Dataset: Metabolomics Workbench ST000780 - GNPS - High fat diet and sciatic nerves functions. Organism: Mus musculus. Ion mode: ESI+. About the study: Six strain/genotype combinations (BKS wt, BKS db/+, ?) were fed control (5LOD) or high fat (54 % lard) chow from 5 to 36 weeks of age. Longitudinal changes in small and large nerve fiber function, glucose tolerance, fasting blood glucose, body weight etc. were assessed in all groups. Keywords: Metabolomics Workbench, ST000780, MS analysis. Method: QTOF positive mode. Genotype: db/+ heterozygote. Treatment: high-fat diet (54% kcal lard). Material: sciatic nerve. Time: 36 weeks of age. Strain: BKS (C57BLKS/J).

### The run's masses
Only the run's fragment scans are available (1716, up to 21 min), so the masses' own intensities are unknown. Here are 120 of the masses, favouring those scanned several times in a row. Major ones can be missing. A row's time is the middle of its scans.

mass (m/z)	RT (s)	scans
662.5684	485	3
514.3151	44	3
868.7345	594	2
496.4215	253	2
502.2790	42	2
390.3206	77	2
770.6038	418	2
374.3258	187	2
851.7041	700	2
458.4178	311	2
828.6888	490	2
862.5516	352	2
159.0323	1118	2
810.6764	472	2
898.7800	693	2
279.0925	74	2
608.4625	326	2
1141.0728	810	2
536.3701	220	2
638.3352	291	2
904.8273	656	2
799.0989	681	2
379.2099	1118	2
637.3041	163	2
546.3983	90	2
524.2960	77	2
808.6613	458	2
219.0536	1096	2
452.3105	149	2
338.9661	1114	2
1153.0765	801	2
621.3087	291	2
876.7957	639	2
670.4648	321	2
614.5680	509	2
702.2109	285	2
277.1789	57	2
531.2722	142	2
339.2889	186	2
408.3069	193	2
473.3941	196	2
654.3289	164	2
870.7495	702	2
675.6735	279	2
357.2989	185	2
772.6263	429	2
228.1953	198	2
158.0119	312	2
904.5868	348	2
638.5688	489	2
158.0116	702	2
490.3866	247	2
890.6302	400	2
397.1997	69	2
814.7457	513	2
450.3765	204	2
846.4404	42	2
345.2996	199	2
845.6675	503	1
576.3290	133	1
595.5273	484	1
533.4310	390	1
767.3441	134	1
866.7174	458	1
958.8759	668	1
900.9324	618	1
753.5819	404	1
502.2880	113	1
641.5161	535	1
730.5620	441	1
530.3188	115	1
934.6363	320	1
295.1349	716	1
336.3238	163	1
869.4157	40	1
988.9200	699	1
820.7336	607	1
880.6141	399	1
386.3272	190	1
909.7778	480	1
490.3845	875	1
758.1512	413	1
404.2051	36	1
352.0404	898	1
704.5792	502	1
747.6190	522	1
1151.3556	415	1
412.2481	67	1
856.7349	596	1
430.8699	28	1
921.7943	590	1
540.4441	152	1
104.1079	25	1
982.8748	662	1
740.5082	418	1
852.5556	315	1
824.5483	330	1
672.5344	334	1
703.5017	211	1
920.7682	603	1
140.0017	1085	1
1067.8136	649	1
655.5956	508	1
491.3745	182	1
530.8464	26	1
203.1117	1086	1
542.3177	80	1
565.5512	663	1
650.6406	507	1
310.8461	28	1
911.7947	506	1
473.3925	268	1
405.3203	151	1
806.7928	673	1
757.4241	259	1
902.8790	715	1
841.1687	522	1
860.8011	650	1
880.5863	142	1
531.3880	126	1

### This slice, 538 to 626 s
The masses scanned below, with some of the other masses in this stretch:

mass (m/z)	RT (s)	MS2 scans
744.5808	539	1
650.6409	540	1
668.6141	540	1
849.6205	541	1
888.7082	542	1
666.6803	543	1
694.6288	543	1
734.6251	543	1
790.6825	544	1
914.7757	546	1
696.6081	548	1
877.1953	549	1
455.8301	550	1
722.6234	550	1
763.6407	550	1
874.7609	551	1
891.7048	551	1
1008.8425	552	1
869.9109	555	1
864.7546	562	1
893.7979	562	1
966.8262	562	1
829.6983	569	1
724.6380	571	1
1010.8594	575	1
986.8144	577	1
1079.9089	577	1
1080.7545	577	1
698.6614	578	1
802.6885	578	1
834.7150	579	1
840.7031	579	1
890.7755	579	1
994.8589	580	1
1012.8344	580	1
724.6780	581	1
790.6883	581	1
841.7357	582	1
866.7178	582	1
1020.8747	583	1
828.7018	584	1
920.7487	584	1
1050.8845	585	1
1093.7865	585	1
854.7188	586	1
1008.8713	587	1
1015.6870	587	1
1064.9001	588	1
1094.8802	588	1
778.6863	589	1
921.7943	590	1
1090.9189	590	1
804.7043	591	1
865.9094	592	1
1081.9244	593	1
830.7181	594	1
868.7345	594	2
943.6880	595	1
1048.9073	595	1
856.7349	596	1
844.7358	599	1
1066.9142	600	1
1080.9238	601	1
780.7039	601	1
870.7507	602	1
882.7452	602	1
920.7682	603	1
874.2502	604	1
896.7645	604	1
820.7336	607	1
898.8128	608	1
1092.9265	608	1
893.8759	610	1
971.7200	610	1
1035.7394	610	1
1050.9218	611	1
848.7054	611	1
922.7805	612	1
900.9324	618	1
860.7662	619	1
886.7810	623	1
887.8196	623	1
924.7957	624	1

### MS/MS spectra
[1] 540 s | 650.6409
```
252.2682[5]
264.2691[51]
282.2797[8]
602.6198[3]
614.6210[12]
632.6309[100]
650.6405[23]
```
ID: [M+H]+ of Cer 18:1;O2/24:0, C42H83NO3 (rule-based lipid annotation).

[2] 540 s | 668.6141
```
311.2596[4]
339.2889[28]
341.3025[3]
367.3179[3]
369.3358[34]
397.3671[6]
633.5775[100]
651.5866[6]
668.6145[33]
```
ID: Assigned product ions: 397.3671 C25H49O3+, 369.3358 C23H45O3+, 339.2889 C21H39O3+. Fragments are those of a diacylglycerol. Mass fits DG 18:1_20:0, C41H78O5, as [M+NH4]+.

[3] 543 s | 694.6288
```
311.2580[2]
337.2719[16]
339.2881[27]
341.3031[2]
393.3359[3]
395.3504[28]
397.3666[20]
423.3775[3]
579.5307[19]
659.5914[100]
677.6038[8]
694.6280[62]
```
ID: Fragments: 397.3666 C25H49O3+, 395.3504 C25H47O3+, 339.2881 C21H39O3+, 337.2719 C21H37O3+. [M+NH4]+ of DG 40:2, C43H80O5 (rule-based lipid annotation).

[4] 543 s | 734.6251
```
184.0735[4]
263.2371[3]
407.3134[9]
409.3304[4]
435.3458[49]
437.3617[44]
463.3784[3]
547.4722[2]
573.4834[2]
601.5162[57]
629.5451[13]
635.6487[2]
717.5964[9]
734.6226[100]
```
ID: Peaks explained: 601.5162 C39H69O4+, 435.3458 C27H47O4+. triacylglycerol; TG 42:3; C45H80O6; [M+NH4]+.

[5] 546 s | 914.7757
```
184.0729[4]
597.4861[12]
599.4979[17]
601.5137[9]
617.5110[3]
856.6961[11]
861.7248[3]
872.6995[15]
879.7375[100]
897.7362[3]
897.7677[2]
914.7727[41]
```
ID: Ion formula C57H104NO7+; adduct and structure open.

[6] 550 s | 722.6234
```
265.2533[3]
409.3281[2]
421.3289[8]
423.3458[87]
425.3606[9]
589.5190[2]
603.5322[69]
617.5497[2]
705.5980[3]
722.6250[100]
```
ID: Fragment formulas: 603.5322 C39H71O4+, 423.3458 C26H47O4+. Likely formula C44H80O6 ([M+NH4]+, ion C44H84NO6+). Confidence 0.99. Class: Glycerolipids.

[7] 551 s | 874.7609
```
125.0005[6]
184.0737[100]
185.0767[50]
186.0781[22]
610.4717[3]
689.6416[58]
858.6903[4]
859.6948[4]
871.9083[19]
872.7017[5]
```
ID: Fragment formulas: 184.0737 C5H15NO4P+, 125.0005 C2H6O4P+. [M+H]+ of PC O-43:0, C51H104NO7P (rule-based lipid annotation).

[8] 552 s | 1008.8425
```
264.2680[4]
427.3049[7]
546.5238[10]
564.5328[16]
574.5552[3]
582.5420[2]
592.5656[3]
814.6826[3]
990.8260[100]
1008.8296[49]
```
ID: Fragment formulas: 564.5328 C36H70NO3+, 427.3049 C24H43O6+. Likely formula C60H113NO10 ([M+H]+, ion C60H114NO10+).

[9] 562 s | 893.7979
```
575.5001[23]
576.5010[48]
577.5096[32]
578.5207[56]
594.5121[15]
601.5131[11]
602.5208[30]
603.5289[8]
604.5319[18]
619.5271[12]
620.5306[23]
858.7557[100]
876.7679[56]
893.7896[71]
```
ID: Tentative composition C55H106NO7+. The selected precursor is its M+1 isotope peak. Confidence 0.76.

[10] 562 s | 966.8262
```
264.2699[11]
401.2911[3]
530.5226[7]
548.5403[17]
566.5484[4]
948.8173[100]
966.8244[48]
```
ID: Peaks explained: 948.8173 C58H110NO8+, 548.5403 C36H70NO2+, 264.2699 C18H34N+. Likely formula C58H111NO9 ([M+H]+, ion C58H112NO9+). Confidence 0.97.
Candidates for C58H111NO9 [M+H]+, with the chance of each: CCCCCCCCCCCCCC=CC(O)C(COC1OC(CO)C(O)C(O)C1OC(=O)CCCCCCCCCCCCCCC)NC(=O)CCCCCCCCCCCCCCCCC (in silico) 0.17; CCCCCCCCCCCCCC=CC(O)C(COC1OC(COC(=O)CCCCCCCCCCCCCCC)C(O)C(O)C1O)NC(=O)CCCCCCCCCCCCCCCCC (in silico) 0.03; none of these 0.80

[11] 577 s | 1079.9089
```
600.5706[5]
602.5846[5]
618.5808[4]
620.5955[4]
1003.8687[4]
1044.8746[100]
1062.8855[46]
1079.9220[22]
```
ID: Tentative composition C64H123N2O10+. This ion alone may not settle the call. Confidence 0.68.

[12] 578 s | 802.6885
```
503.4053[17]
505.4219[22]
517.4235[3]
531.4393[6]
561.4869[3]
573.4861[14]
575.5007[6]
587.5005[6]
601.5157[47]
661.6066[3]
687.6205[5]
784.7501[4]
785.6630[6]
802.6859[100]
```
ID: Fragments: 601.5157 C39H69O4+, 573.4861 C37H65O4+. [M+NH4]+ of TG 47:4, C50H88O6 (rule-based lipid annotation).

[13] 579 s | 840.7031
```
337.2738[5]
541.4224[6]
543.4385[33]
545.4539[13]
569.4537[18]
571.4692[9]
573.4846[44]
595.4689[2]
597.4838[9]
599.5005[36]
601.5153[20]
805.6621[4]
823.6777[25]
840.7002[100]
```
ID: Assigned product ions: 599.5005 C39H67O4+, 573.4846 C37H65O4+, 543.4385 C35H59O4+. [M+NH4]+ of TG 50:6, C53H90O6 (rule-based lipid annotation).

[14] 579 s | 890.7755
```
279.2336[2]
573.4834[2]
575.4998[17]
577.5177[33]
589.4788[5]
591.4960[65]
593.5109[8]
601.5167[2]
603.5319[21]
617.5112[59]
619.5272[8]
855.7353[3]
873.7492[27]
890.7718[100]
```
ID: Fragment formulas: 617.5112 C39H69O5+, 603.5319 C39H71O4+, 591.4960 C37H67O5+, 577.5177 C37H69O4+. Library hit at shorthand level: TG 52:3;O | C55H100O7 | [M+NH4]+. Belongs to triacylglycerol.

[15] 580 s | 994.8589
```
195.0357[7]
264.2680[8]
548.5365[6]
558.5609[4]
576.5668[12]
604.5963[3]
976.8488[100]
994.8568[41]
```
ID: Peaks explained: 976.8488 C60H114NO8+, 558.5609 C38H72NO+, 264.2680 C18H34N+. Likely formula C60H115NO9 ([M+H]+, ion C60H116NO9+). Confidence 0.91.
Candidates for C60H115NO9 [M+H]+, with the chance of each: CCCCCCCCCCCCCC=CC(O)C(COC1OC(CO)C(O)C(O)C1OC(=O)CCCCCCCCCCCCCCC)NC(=O)CCCCCCCCCCCCCCCCCCC (in silico) 0.17; CCCCCCCCCCCCCC=CC(O)C(COC1OC(COC(=O)CCCCCCCCCCCCCCC)C(O)C(O)C1O)NC(=O)CCCCCCCCCCCCCCCCCCC (in silico) 0.04; none of these 0.79

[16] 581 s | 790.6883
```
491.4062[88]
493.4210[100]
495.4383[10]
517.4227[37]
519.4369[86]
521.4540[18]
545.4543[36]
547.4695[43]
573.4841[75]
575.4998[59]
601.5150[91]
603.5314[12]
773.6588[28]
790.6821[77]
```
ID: Assigned ions: 547.4695 C35H63O4+, 517.4227 C33H57O4+. Level 4: C49H92NO6+.

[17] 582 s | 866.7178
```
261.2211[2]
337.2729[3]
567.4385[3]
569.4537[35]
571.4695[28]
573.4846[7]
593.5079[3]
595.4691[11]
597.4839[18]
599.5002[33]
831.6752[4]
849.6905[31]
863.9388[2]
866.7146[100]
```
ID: Peaks explained: 599.5002 C39H67O4+, 571.4695 C37H63O4+, 569.4537 C37H61O4+. Level 4: C55H96NO6+.

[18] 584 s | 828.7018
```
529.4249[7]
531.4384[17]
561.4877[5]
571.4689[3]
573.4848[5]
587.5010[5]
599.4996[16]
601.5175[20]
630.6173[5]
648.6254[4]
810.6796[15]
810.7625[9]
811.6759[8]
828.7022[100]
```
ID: Peaks explained: 601.5175 C39H69O4+, 531.4384 C34H59O4+, 529.4249 C34H57O4+. Tentative composition C52H94NO6+. Confidence 0.86. Class: Glycerolipids.

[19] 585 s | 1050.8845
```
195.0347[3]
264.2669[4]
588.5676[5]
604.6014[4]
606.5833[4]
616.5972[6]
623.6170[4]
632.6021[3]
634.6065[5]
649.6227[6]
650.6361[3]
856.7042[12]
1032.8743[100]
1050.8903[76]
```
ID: Assigned product ions: 1032.8743 C63H118NO9+, 606.5833 C39H76NO3+. Tentatively CCCCCCCCC=CCCCCCC(=O)OC1C(OCC(NC(=O)C(O)CCCCCCCCCCCCCCCCCCCCCC)C(O)C=CCCCCCCCCCCCC)OC(CO)C(O)C1O or a related isomer (C63H119NO10, [M+H]+). Confidence 0.50.
Candidates for C63H119NO10 [M+H]+, with the chance of each: CCCCCCCCC=CCCCCCC(=O)OC1C(OCC(NC(=O)C(O)CCCCCCCCCCCCCCCCCCCCCC)C(O)C=CCCCCCCCCCCCC)OC(CO)C(O)C1O 0.43; CCCCCCCCCC=CCCCCCC(=O)OC1C(OCC(NC(=O)C(O)CCCCCCCCCCCCCCCCCCCC)C(O)C=CCCCCCCCCCCCCC)OC(CO)C(O)C1O 0.05; none of these 0.52

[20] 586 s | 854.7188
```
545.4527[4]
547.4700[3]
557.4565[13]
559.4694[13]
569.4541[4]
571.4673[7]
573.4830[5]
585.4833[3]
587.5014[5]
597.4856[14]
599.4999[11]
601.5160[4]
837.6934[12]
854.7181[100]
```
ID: Fragments: 597.4856 C39H65O4+, 559.4694 C36H63O4+, 557.4565 C36H61O4+. [M+NH4]+ of TG 51:6, C54H92O6 (rule-based lipid annotation).

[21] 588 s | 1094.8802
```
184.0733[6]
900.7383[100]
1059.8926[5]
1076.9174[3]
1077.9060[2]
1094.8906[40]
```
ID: Probably HexCer 60:5;O3, C66H121NO9, as [M+Na]+. This ion alone may not settle the call. Confidence 0.76.

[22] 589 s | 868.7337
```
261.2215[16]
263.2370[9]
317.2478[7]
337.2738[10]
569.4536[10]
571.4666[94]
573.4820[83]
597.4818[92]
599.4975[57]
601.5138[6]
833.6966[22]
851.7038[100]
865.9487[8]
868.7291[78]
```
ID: Fragment formulas: 569.4536 C37H61O4+, 261.2215 C18H29O+. Formula only (level 4): ion C55H98NO6+; adduct uncertain.

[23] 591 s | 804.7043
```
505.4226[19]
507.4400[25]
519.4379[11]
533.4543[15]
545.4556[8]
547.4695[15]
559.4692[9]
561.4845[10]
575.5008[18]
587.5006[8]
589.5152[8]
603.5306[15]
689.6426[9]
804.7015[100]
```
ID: Peaks explained: 575.5008 C37H67O4+, 507.4400 C32H59O4+, 505.4226 C32H57O4+. Level 4: C50H94NO6+.

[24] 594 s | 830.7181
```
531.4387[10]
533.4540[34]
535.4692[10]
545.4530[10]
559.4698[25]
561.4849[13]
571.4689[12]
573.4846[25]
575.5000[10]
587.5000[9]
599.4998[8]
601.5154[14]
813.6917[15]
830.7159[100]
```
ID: Lipid: TG 49:4 (C52H92O6, [M+NH4]+).

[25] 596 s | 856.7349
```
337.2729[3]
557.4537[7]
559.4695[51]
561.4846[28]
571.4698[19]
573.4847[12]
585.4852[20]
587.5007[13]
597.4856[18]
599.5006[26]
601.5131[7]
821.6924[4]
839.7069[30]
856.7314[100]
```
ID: Assigned product ions: 561.4846 C36H65O4+, 559.4695 C36H63O4+. [M+NH4]+ of TG 51:5, C54H94O6 (rule-based lipid annotation).

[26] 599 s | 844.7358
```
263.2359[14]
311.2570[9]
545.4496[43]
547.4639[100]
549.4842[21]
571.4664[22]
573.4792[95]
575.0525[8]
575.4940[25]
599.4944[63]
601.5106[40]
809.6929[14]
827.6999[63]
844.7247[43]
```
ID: Fragment formulas: 311.2570 C19H35O3+, 263.2359 C18H31O+. Ion formula C53H98NO6+; adduct and structure open. Confidence 1.00. Class: Glycerolipids.

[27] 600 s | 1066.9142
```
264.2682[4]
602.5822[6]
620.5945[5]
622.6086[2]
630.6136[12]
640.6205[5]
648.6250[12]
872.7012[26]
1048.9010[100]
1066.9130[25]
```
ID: Ion formula C64H124NO10+; adduct and structure open. This scan alone may not settle the call.

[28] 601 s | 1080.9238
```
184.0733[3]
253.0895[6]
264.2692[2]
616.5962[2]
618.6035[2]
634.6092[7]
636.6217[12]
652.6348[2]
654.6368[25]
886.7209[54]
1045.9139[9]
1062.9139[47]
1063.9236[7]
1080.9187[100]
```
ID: Tentative composition C65H124NO10+. The selected precursor is its M+2 isotope peak.

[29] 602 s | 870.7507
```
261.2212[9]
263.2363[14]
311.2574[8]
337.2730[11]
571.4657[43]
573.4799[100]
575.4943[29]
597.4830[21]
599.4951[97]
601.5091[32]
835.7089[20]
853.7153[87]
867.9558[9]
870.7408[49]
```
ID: Fragment formulas: 337.2730 C21H37O3+, 263.2363 C18H31O+, 261.2212 C18H29O+. Ion formula C55H100NO6+; adduct and structure open. Confidence 1.00. Class: Glycerolipids.

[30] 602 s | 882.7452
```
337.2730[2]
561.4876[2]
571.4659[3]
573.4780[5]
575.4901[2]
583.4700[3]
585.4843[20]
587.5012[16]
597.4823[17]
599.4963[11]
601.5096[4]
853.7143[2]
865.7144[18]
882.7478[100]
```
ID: Assigned ions: 587.5012 C38H67O4+, 585.4843 C38H65O4+, 583.4700 C38H63O4+, 561.4876 C36H65O4+, 337.2730 C21H37O3+. Precursor ion composition C56H100NO6+; no structure assigned.

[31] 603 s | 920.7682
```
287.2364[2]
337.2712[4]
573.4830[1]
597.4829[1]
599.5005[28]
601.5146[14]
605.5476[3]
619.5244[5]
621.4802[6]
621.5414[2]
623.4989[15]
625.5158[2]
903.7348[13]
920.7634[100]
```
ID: Fragments: 625.5158 C41H69O4+, 605.5476 C39H73O4+, 599.5005 C39H67O4+, 287.2364 C20H31O+. Formula only (level 4): ion C59H102NO6+; adduct uncertain.

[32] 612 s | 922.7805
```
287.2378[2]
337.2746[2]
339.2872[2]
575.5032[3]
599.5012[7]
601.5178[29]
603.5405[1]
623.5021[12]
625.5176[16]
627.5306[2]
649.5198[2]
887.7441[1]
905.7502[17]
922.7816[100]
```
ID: Fragments: 625.5176 C41H69O4+, 623.5021 C41H67O4+, 601.5178 C39H69O4+, 599.5012 C39H67O4+, 575.5032 C37H67O4+, 337.2746 C21H37O3+. Ion formula C59H104NO6+; adduct and structure open. Confidence 1.00. Class: Glycerolipids.

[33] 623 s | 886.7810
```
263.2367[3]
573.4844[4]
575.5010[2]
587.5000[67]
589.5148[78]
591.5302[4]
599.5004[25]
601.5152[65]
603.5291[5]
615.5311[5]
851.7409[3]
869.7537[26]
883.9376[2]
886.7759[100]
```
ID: Assigned product ions: 615.5311 C40H71O4+, 599.5004 C39H67O4+, 587.5000 C38H67O4+. Formula only (level 4): ion C56H104NO6+; adduct uncertain.

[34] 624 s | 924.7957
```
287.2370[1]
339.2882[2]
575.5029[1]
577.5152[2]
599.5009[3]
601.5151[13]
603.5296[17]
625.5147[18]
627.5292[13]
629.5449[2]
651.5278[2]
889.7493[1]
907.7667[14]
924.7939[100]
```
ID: Assigned product ions: 599.5009 C39H67O4+, 339.2882 C21H39O3+, 287.2370 C20H31O+. Level 4: C59H106NO6+.

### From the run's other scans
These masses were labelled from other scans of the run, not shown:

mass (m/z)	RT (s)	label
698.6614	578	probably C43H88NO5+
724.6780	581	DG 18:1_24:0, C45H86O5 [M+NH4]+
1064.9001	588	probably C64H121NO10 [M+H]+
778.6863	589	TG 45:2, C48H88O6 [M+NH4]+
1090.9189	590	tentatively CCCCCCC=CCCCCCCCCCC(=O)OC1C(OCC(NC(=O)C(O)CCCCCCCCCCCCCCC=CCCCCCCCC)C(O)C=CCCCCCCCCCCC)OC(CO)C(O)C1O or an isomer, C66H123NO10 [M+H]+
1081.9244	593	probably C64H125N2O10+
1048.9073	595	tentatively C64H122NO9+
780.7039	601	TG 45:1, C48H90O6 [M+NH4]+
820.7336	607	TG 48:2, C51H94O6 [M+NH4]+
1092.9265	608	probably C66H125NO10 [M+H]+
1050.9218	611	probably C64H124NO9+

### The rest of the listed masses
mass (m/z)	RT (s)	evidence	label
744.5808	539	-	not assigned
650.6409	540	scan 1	Cer 18:1;O2/24:0, C42H83NO3 [M+H]+
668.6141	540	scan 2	DG 18:1_20:0, C41H78O5 [M+NH4]+
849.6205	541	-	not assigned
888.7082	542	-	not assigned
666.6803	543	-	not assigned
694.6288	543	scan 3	DG 40:2, C43H80O5 [M+NH4]+
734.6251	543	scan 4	TG 42:3, C45H80O6 [M+NH4]+
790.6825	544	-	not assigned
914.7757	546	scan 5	probably C57H104NO7+
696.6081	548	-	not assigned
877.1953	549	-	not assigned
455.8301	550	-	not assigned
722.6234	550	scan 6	probably C44H80O6 [M+NH4]+
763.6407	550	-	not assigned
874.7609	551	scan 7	PC O-43:0, C51H104NO7P [M+H]+
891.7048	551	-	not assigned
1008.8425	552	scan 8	probably C60H113NO10 [M+H]+
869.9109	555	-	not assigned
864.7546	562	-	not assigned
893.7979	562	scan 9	perhaps an isotope peak of C55H106NO7+
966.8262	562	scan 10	probably C58H111NO9 [M+H]+
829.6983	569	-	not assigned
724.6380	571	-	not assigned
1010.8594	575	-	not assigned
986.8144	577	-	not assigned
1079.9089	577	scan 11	tentatively C64H123N2O10+
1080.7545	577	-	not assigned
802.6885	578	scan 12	TG 47:4, C50H88O6 [M+NH4]+
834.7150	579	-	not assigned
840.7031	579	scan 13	TG 50:6, C53H90O6 [M+NH4]+
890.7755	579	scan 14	putatively TG 52:3;O, C55H100O7 [M+NH4]+
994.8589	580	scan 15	probably C60H115NO9 [M+H]+
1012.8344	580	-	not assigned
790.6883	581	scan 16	C49H92NO6+
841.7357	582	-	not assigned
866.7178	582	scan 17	C55H96NO6+
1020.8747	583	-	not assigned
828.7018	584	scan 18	tentatively C52H94NO6+
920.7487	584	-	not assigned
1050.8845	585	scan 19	tentatively CCCCCCCCC=CCCCCCC(=O)OC1C(OCC(NC(=O)C(O)CCCCCCCCCCCCCCCCCCCCCC)C(O)C=CCCCCCCCCCCCC)OC(CO)C(O)C1O or an isomer, C63H119NO10 [M+H]+
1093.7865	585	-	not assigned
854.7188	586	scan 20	TG 51:6, C54H92O6 [M+NH4]+
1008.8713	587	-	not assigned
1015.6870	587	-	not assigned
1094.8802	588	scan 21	likely HexCer 60:5;O3, C66H121NO9 [M+Na]+
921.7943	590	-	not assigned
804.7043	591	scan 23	C50H94NO6+
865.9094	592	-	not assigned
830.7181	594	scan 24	TG 49:4, C52H92O6 [M+NH4]+
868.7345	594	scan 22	C55H98NO6+
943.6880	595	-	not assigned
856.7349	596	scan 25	TG 51:5, C54H94O6 [M+NH4]+
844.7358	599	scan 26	C53H98NO6+
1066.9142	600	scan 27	probably C64H124NO10+
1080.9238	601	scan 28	perhaps an isotope peak of C65H124NO10+
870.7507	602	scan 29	C55H100NO6+
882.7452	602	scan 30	C56H100NO6+
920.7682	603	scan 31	C59H102NO6+
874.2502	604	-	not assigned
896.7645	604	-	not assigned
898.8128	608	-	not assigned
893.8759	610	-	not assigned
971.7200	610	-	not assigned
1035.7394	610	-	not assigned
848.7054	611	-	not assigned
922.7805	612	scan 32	C59H104NO6+
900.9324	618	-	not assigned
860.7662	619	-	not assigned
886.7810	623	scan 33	C56H104NO6+
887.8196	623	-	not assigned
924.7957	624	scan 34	C59H106NO6+